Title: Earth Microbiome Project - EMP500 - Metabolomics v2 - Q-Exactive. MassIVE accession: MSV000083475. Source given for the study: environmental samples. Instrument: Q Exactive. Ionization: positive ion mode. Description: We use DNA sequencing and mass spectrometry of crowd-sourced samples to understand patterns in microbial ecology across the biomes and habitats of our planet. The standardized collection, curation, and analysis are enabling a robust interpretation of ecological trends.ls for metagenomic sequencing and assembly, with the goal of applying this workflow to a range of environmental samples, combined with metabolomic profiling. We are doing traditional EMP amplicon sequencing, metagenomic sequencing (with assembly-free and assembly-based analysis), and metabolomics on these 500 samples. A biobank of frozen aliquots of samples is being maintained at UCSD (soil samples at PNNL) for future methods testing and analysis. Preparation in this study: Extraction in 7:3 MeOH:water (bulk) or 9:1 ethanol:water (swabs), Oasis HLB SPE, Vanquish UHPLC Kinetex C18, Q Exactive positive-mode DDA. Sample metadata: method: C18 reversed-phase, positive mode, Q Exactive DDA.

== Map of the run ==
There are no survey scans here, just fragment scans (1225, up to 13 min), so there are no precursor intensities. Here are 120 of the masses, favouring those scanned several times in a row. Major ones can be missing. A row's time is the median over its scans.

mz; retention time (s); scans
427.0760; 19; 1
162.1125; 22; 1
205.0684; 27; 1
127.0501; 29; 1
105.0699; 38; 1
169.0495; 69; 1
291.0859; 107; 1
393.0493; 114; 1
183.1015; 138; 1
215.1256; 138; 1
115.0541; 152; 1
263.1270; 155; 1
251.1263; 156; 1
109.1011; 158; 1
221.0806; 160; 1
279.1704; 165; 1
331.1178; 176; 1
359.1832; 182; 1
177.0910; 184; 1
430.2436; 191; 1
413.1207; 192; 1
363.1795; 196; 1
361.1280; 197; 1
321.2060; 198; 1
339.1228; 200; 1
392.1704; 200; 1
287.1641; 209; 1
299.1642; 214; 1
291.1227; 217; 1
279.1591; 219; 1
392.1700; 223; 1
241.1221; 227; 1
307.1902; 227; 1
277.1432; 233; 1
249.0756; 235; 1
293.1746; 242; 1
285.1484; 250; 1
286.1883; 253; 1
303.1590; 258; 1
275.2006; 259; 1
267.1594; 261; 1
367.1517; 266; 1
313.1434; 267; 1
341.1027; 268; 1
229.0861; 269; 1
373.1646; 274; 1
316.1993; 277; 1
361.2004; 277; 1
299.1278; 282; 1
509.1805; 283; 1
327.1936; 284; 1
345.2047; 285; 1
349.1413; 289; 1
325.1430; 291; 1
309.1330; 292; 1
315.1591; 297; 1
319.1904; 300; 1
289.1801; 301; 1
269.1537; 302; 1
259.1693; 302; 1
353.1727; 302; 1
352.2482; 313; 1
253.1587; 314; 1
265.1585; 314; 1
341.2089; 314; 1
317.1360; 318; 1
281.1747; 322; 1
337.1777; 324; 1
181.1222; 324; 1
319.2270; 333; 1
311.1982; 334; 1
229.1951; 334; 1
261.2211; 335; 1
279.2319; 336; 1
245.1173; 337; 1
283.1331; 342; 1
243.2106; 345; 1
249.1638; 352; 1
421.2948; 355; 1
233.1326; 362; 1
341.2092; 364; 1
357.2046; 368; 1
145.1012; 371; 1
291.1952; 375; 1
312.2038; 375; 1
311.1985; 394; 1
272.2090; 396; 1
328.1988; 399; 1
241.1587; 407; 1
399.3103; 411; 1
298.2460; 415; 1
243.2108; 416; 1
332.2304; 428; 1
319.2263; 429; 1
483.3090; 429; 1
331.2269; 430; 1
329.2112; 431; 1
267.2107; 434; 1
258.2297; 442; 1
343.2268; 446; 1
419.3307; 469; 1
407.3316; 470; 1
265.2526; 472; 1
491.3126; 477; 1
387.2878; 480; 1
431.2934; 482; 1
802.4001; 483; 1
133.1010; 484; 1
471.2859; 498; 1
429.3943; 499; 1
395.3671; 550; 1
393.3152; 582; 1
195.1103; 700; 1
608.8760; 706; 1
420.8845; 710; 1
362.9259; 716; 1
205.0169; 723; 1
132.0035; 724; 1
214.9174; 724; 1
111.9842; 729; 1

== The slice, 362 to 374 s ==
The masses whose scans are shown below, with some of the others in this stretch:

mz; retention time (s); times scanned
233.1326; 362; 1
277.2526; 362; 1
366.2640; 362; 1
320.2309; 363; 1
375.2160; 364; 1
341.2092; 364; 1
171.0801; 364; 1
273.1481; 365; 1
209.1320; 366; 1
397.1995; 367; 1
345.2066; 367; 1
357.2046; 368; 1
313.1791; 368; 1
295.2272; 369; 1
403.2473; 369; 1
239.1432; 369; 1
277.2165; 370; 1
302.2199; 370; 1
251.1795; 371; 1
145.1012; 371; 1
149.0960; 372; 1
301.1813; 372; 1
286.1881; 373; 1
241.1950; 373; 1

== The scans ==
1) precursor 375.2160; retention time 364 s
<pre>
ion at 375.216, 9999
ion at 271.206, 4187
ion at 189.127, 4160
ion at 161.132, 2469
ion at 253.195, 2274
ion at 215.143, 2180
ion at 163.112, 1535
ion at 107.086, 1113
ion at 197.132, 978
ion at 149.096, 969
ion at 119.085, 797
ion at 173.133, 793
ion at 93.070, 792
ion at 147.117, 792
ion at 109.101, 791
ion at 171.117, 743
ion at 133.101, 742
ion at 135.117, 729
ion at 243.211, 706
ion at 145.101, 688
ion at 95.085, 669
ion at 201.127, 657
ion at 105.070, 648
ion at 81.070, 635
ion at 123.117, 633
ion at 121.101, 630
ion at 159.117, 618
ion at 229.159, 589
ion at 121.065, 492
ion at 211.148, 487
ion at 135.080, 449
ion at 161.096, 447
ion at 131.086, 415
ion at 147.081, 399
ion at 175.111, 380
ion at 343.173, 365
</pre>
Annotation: Ion formula C22H31O5+; adduct and structure open. Confidence 0.99.
Assigned peaks: 375.216 C22H31O5+ (precursor); 271.206 C19H27O+; 253.195 C19H25+; 243.211 C18H27+; 229.159 C16H21O+; 215.143 C15H19O+; 211.148 C16H19+; 201.127 C14H17O+; 197.132 C15H17+; 189.127 C13H17O+; 175.111 C12H15O+; 173.133 C13H17+; 171.117 C13H15+; 163.112 C11H15O+; 161.132 C12H17+; 161.096 C11H13O+; 149.096 C10H13O+; 147.081 C10H11O+; 135.117 C10H15+; 135.080 C9H11O+; 123.117 C9H15+; 121.065 C8H9O+; 119.085 C9H11+; 109.101 C8H13+; 107.086 C8H11+; 105.070 C8H9+; 95.085 C7H11+; 93.070 C7H9+; 81.070 C6H9+

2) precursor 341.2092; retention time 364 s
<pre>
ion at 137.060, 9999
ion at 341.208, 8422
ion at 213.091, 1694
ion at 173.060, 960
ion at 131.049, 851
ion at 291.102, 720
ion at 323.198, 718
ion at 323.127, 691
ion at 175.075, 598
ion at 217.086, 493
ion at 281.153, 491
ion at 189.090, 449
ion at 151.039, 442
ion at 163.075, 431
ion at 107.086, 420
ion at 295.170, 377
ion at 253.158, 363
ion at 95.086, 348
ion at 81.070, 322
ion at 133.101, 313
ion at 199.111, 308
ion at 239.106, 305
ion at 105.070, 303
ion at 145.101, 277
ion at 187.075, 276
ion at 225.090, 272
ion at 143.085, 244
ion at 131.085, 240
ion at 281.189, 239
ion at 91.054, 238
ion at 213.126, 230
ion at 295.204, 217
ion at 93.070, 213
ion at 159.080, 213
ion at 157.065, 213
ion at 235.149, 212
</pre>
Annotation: Tentative composition C20H30NaO3+. A better scan would help confirm this. Confidence 0.80.
Assigned peaks: 341.208 C20H30NaO3+ (precursor); 323.198 C20H28NaO2+ (H2O lost); 175.075 C11H11O2+; 173.060 C11H9O2+; 163.075 C10H11O2+; 151.039 C8H7O3+; 137.060 C8H9O2+; 131.049 C9H7O+; 107.086 C8H11+

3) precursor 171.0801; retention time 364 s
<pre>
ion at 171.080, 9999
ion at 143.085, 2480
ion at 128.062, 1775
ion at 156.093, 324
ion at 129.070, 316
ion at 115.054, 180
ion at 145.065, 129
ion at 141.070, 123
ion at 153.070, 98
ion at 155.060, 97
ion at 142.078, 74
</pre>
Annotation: Ion formula C12H11O+; adduct and structure open. Confidence 1.00. Class: Naphthalenes.
Assigned peaks: 171.080 C12H11O+ (precursor); 145.065 C10H9O+ (C2H2 lost); 143.085 C11H11+ (CO lost); 141.070 C11H9+ (CH2O lost); 129.070 C10H9+ (C2H2O lost); 128.062 C10H8+•; 115.054 C9H7+ (C3H4O lost)

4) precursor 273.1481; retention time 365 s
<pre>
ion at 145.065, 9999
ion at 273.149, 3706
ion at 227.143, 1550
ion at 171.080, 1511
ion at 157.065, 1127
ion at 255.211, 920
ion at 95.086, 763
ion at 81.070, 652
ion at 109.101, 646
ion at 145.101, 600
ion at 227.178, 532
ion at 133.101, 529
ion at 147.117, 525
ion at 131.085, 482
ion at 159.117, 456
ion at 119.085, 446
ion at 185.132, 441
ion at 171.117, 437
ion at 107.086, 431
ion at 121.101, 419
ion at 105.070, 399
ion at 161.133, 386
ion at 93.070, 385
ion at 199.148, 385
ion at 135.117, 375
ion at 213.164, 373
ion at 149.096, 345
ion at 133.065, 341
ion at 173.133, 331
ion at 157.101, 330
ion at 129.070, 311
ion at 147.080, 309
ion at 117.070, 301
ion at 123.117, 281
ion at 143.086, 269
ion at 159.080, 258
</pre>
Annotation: Ion formula C17H21O3+; adduct and structure open. Confidence 1.00.
Assigned peaks: 273.149 C17H21O3+ (precursor); 227.143 C16H19O+ (CH2O2 lost); 185.132 C14H17+ (C3H4O3 lost); 171.117 C13H15+; 171.080 C12H11O+; 157.065 C11H9O+; 145.065 C10H9O+; 119.085 C9H11+; 109.101 C8H13+; 107.086 C8H11+; 95.086 C7H11+; 81.070 C6H9+

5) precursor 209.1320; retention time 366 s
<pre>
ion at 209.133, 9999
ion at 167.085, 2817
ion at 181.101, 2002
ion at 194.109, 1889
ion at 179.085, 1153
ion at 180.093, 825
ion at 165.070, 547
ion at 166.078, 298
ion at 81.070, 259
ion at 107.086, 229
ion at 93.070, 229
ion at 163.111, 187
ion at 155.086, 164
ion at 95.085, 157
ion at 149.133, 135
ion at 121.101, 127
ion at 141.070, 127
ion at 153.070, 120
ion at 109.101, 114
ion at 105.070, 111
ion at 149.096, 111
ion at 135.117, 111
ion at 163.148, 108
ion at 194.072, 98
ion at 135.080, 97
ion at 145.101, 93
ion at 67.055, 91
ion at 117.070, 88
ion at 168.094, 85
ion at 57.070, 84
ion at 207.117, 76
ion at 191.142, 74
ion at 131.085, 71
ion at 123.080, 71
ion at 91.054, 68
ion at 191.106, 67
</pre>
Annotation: Ion formula C16H17+; adduct and structure open. May be an in-source fragment. Confidence 0.99.
Assigned peaks: 209.133 C16H17+ (precursor); 194.109 C15H14+•; 181.101 C14H13+ (C2H4 lost); 180.093 C14H12+•; 179.085 C14H11+ (C2H6 lost); 167.085 C13H11+ (C3H6 lost); 166.078 C13H10+•; 165.070 C13H9+ (C3H8 lost); 155.086 C12H11+ (C4H6 lost); 153.070 C12H9+ (C4H8 lost); 141.070 C11H9+ (C5H8 lost); 109.101 C8H13+; 107.086 C8H11+; 95.085 C7H11+; 93.070 C7H9+; 81.070 C6H9+

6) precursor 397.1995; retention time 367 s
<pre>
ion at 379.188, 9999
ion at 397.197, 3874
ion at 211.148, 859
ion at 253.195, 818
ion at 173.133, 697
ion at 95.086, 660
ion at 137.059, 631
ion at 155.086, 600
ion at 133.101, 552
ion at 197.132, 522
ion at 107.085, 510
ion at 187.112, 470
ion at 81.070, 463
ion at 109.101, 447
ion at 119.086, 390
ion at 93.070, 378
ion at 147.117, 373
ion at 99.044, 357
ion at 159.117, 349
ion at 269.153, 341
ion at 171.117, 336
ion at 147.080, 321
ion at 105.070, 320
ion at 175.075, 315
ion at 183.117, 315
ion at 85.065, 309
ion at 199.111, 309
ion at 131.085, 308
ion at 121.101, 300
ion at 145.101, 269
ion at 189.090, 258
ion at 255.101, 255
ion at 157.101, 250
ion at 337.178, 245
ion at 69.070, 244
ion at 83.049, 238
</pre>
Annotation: Tentative composition C24H29O5+. A better scan would help confirm this.

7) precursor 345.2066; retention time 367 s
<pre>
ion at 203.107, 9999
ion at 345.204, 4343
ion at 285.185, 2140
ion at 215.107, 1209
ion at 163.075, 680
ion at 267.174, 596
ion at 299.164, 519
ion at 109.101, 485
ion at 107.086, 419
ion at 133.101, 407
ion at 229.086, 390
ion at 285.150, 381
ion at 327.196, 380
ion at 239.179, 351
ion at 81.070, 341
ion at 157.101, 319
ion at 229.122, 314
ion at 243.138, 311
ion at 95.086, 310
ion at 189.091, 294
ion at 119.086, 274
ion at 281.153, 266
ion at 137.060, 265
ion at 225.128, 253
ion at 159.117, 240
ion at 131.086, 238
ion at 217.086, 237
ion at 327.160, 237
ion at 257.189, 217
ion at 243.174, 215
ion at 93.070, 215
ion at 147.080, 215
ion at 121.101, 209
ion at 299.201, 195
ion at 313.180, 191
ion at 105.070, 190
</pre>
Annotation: Likely formula C21H28O4 ([M+H]+, ion C21H29O4+). Confidence 0.93. Class: Prenol lipids.
Assigned peaks: 345.204 C21H29O4+ (precursor); 299.164 C19H23O3+ (C2H6O lost); 285.185 C19H25O2+ (C2H4O2 lost); 267.174 C19H23O+ (C2H6O3 lost); 215.107 C14H15O2+; 203.107 C13H15O2+; 163.075 C10H11O2+; 109.101 C8H13+; 107.086 C8H11+

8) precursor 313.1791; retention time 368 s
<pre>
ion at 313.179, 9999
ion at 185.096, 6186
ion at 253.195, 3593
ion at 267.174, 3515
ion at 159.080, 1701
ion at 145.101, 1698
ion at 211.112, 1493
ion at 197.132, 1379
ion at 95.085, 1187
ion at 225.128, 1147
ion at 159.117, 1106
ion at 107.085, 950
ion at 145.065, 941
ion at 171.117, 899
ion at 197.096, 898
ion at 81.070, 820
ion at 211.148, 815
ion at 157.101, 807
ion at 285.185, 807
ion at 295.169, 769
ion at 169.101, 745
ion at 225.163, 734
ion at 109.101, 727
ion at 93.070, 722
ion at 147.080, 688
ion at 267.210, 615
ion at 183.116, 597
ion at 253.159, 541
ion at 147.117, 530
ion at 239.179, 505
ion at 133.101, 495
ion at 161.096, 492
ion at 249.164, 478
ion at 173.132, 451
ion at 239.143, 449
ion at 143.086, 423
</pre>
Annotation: Level 3: related to the [M+H-H2O]+ ion of 7-hydroxy-1,4a-dimethyl-9-oxo-7-propan-2-yl-2,3,4,4b,5,6,10,10a-octahydrophenanthrene-1-carboxylic acid, CC(C)C1(O)C=C2C(=O)CC3C(C)(C(=O)O)CCCC3(C)C2CC1, with -H4 (-4.0313 Da). Ion formula C20H25O3+. The formula is firmer than the structure.
Assigned peaks: 313.179 C20H25O3+ (precursor); 295.169 C20H23O2+ (H2O lost); 267.174 C19H23O+ (CH2O2 lost); 249.164 C19H21+ (CH2O2 + H2O lost); 239.179 C18H23+ (C2H2O3 lost); 225.163 C17H21+ (C3H4O3 lost); 225.128 C16H17O+ (C4H8O2 lost); 211.148 C16H19+; 211.112 C15H15O+; 197.132 C15H17+; 197.096 C14H13O+; 185.096 C13H13O+; 183.116 C14H15+; 173.132 C13H17+; 169.101 C13H13+; 161.096 C11H13O+; 159.080 C11H11O+; 157.101 C12H13+; 147.080 C10H11O+; 145.065 C10H9O+; 143.086 C11H11+; 109.101 C8H13+; 107.085 C8H11+; 95.085 C7H11+; 93.070 C7H9+; 81.070 C6H9+

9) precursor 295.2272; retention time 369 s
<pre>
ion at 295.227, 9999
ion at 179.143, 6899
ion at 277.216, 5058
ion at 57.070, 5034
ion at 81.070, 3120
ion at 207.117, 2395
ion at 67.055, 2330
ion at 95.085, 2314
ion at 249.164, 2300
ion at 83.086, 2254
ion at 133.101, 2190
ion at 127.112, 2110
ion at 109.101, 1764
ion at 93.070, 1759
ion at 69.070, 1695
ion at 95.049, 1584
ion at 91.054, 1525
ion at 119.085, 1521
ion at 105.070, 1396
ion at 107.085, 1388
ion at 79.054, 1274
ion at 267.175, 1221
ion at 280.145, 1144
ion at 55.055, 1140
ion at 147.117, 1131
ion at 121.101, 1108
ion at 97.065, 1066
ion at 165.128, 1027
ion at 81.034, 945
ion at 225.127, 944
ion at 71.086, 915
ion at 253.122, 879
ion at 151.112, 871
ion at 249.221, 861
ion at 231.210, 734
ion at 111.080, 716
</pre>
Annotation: Ion formula C18H31O3+; adduct and structure open. Confidence 1.00.
Assigned peaks: 295.227 C18H31O3+ (precursor); 277.216 C18H29O2+ (H2O lost); 249.221 C17H29O+ (CH2O2 lost); 231.210 C17H27+ (CH2O2 + H2O lost); 179.143 C12H19O+; 165.128 C11H17O+; 151.112 C10H15O+; 127.112 C8H15O+; 119.085 C9H11+; 111.080 C7H11O+; 109.101 C8H13+; 107.085 C8H11+; 105.070 C8H9+; 97.065 C6H9O+; 95.085 C7H11+; 95.049 C6H7O+; 93.070 C7H9+; 91.054 C7H7+; 83.086 C6H11+; 81.070 C6H9+; 81.034 C5H5O+; 79.054 C6H7+; 71.086 C5H11+; 69.070 C5H9+; 67.055 C5H7+; 57.070 C4H9+; 55.055 C4H7+
Possible structures for C18H30O3 [M+H]+ (probability): 7-(5-heptylfuran-2-yl)heptanoic acid, CCCCCCCc1ccc(CCCCCCC(=O)O)o1: 0.10; something else: 0.90

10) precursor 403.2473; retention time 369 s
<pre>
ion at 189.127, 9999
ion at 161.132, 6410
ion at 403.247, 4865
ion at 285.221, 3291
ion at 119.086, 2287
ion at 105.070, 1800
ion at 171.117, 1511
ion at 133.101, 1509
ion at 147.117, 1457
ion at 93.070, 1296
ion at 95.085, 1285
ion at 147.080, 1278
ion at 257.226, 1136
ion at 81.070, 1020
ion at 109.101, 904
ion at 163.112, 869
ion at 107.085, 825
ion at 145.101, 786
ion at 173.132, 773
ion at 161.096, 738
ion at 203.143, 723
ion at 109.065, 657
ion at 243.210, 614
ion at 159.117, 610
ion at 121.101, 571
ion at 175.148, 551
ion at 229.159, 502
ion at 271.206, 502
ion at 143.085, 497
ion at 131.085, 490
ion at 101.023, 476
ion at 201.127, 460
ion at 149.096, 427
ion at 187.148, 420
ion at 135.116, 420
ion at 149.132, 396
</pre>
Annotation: Likely formula C24H34O5 ([M+H]+, ion C24H35O5+). Confidence 0.81. Class: Prenol lipids.
Assigned peaks: 403.247 C24H35O5+ (precursor); 285.221 C20H29O+; 271.206 C19H27O+; 257.226 C19H29+; 243.210 C18H27+; 229.159 C16H21O+; 203.143 C14H19O+; 201.127 C14H17O+; 189.127 C13H17O+; 187.148 C14H19+; 175.148 C13H19+; 173.132 C13H17+; 171.117 C13H15+; 163.112 C11H15O+; 161.132 C12H17+; 161.096 C11H13O+; 149.096 C10H13O+; 147.080 C10H11O+; 143.085 C11H11+; 135.116 C10H15+; 119.086 C9H11+; 109.101 C8H13+; 109.065 C7H9O+; 107.085 C8H11+; 105.070 C8H9+; 101.023 C4H5O3+; 95.085 C7H11+; 93.070 C7H9+; 81.070 C6H9+

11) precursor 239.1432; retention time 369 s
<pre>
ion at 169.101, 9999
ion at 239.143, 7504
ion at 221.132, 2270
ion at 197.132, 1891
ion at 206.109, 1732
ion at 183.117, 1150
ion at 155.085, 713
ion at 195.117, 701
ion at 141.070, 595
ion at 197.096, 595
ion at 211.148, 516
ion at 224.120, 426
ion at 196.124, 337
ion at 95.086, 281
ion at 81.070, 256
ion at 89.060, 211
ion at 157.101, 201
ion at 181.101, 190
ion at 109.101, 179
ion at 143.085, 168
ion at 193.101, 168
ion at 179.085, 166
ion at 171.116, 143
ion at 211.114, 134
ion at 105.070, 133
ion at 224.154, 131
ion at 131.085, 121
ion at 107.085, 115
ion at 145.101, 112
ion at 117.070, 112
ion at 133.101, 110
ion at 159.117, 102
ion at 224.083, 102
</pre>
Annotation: Ion formula C17H19O+; adduct and structure open. Confidence 1.00.
Assigned peaks: 239.143 C17H19O+ (precursor); 221.132 C17H17+ (H2O lost); 211.148 C16H19+ (CO lost); 206.109 C16H14+•; 197.132 C15H17+ (C2H2O lost); 197.096 C14H13O+ (C3H6 lost); 195.117 C15H15+ (C2H4O lost); 183.117 C14H15+ (C3H4O lost); 169.101 C13H13+ (C4H6O lost); 155.085 C12H11+ (C5H8O lost); 141.070 C11H9+ (C6H10O lost)

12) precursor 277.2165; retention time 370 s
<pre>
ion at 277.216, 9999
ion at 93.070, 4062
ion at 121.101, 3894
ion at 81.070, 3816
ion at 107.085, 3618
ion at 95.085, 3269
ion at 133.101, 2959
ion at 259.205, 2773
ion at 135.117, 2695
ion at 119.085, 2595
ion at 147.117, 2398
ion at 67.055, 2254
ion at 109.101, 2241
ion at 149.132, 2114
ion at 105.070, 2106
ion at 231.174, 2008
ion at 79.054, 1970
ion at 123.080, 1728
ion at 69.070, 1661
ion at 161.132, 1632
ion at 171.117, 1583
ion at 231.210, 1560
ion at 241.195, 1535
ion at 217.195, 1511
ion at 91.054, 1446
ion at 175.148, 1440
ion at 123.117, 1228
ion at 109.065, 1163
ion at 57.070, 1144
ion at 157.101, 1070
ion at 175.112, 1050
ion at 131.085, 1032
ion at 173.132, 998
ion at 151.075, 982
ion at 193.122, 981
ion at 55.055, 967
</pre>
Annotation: Ion formula C18H29O2+; adduct and structure open. Confidence 1.00.
Assigned peaks: 277.216 C18H29O2+ (precursor); 259.205 C18H27O+ (H2O lost); 241.195 C18H25+ (2 H2O lost); 231.210 C17H27+ (CH2O2 lost); 231.174 C16H23O+ (C2H6O lost); 217.195 C16H25+ (C2H4O2 lost); 193.122 C12H17O2+ (C6H12 lost); 175.148 C13H19+; 175.112 C12H15O+; 173.132 C13H17+; 161.132 C12H17+; 151.075 C9H11O2+; 149.132 C11H17+; 135.117 C10H15+; 123.117 C9H15+; 123.080 C8H11O+; 119.085 C9H11+; 109.101 C8H13+; 109.065 C7H9O+; 107.085 C8H11+; 105.070 C8H9+; 95.085 C7H11+; 93.070 C7H9+; 91.054 C7H7+; 81.070 C6H9+; 79.054 C6H7+; 69.070 C5H9+; 67.055 C5H7+; 57.070 C4H9+; 55.055 C4H7+

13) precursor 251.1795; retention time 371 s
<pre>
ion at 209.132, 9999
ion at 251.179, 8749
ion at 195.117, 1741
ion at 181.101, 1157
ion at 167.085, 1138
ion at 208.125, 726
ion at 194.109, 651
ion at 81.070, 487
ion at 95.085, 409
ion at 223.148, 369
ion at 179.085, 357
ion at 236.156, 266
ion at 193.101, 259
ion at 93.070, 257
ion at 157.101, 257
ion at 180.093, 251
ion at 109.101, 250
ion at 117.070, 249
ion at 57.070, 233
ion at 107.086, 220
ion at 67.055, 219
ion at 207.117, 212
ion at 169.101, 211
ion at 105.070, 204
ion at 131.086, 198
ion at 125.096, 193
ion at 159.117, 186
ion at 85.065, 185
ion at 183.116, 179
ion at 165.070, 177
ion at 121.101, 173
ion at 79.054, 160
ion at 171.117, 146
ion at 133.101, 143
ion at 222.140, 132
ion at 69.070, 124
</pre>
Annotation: Ion formula C19H23+; adduct and structure open. May be an in-source fragment. Confidence 0.94.
Assigned peaks: 251.179 C19H23+ (precursor); 209.132 C16H17+ (C3H6 lost); 195.117 C15H15+ (C4H8 lost); 181.101 C14H13+ (C5H10 lost); 167.085 C13H11+ (C6H12 lost); 95.085 C7H11+; 81.070 C6H9+

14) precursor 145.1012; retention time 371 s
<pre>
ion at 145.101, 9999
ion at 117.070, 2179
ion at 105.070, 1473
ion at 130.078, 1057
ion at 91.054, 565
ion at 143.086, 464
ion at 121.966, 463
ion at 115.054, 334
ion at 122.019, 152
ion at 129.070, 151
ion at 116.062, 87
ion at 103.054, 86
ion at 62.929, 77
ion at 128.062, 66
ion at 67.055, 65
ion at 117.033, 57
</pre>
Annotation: Ion formula C11H13+; adduct and structure open. Confidence 1.00.
Assigned peaks: 130.078 C10H10+•; 129.070 C10H9+ (CH4 lost); 117.070 C9H9+ (C2H4 lost); 115.054 C9H7+ (C2H6 lost); 105.070 C8H9+ (C3H4 lost); 91.054 C7H7+ (C4H6 lost)

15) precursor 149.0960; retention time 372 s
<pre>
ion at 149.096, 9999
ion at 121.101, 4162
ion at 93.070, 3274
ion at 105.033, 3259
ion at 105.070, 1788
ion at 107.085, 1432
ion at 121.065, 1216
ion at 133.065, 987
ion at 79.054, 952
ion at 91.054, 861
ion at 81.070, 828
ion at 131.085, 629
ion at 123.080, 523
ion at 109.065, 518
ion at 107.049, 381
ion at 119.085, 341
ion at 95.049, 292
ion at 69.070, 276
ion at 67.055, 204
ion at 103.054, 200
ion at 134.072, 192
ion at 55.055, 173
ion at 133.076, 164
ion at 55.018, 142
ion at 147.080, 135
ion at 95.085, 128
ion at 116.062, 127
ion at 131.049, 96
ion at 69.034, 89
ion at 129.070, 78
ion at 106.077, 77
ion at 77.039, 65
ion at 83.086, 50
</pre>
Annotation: Ion formula C10H13O+; adduct and structure open. Confidence 1.00.
Assigned peaks: 149.096 C10H13O+ (precursor); 133.065 C9H9O+ (CH4 lost); 123.080 C8H11O+ (C2H2 lost); 121.065 C8H9O+ (C2H4 lost); 119.085 C9H11+ (CH2O lost); 109.065 C7H9O+ (C3H4 lost); 107.085 C8H11+ (C2H2O lost); 107.049 C7H7O+ (C3H6 lost); 105.070 C8H9+ (C2H4O lost); 105.033 C7H5O+ (C3H8 lost); 103.054 C8H7+ (C2H6O lost); 95.049 C6H7O+ (C4H6 lost); 93.070 C7H9+ (C3H4O lost); 91.054 C7H7+ (C3H6O lost); 81.070 C6H9+ (C4H4O lost); 79.054 C6H7+ (C4H6O lost); 69.070 C5H9+ (C5H4O lost); 67.055 C5H7+ (C5H6O lost); 55.055 C4H7+ (C6H6O lost)

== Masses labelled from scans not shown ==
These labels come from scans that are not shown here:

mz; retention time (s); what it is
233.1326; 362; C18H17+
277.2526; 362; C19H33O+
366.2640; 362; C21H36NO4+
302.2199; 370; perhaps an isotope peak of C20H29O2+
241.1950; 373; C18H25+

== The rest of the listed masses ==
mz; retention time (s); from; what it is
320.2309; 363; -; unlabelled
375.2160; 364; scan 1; C22H31O5+
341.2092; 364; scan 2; tentatively C20H30NaO3+
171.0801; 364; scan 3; C12H11O+
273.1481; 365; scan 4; C17H21O3+
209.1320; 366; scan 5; C16H17+
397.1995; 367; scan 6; tentatively C24H29O5+
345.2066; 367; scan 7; probably C21H28O4 [M+H]+
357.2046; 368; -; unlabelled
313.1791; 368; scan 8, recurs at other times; C20H25O3+ (perhaps background, or a peak's tail)
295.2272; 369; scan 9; C18H31O3+
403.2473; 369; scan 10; probably C24H34O5 [M+H]+
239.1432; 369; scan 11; C17H19O+
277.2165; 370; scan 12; C18H29O2+
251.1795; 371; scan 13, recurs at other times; C19H23+ (perhaps background, or a peak's tail)
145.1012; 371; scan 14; C11H13+
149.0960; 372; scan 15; C10H13O+
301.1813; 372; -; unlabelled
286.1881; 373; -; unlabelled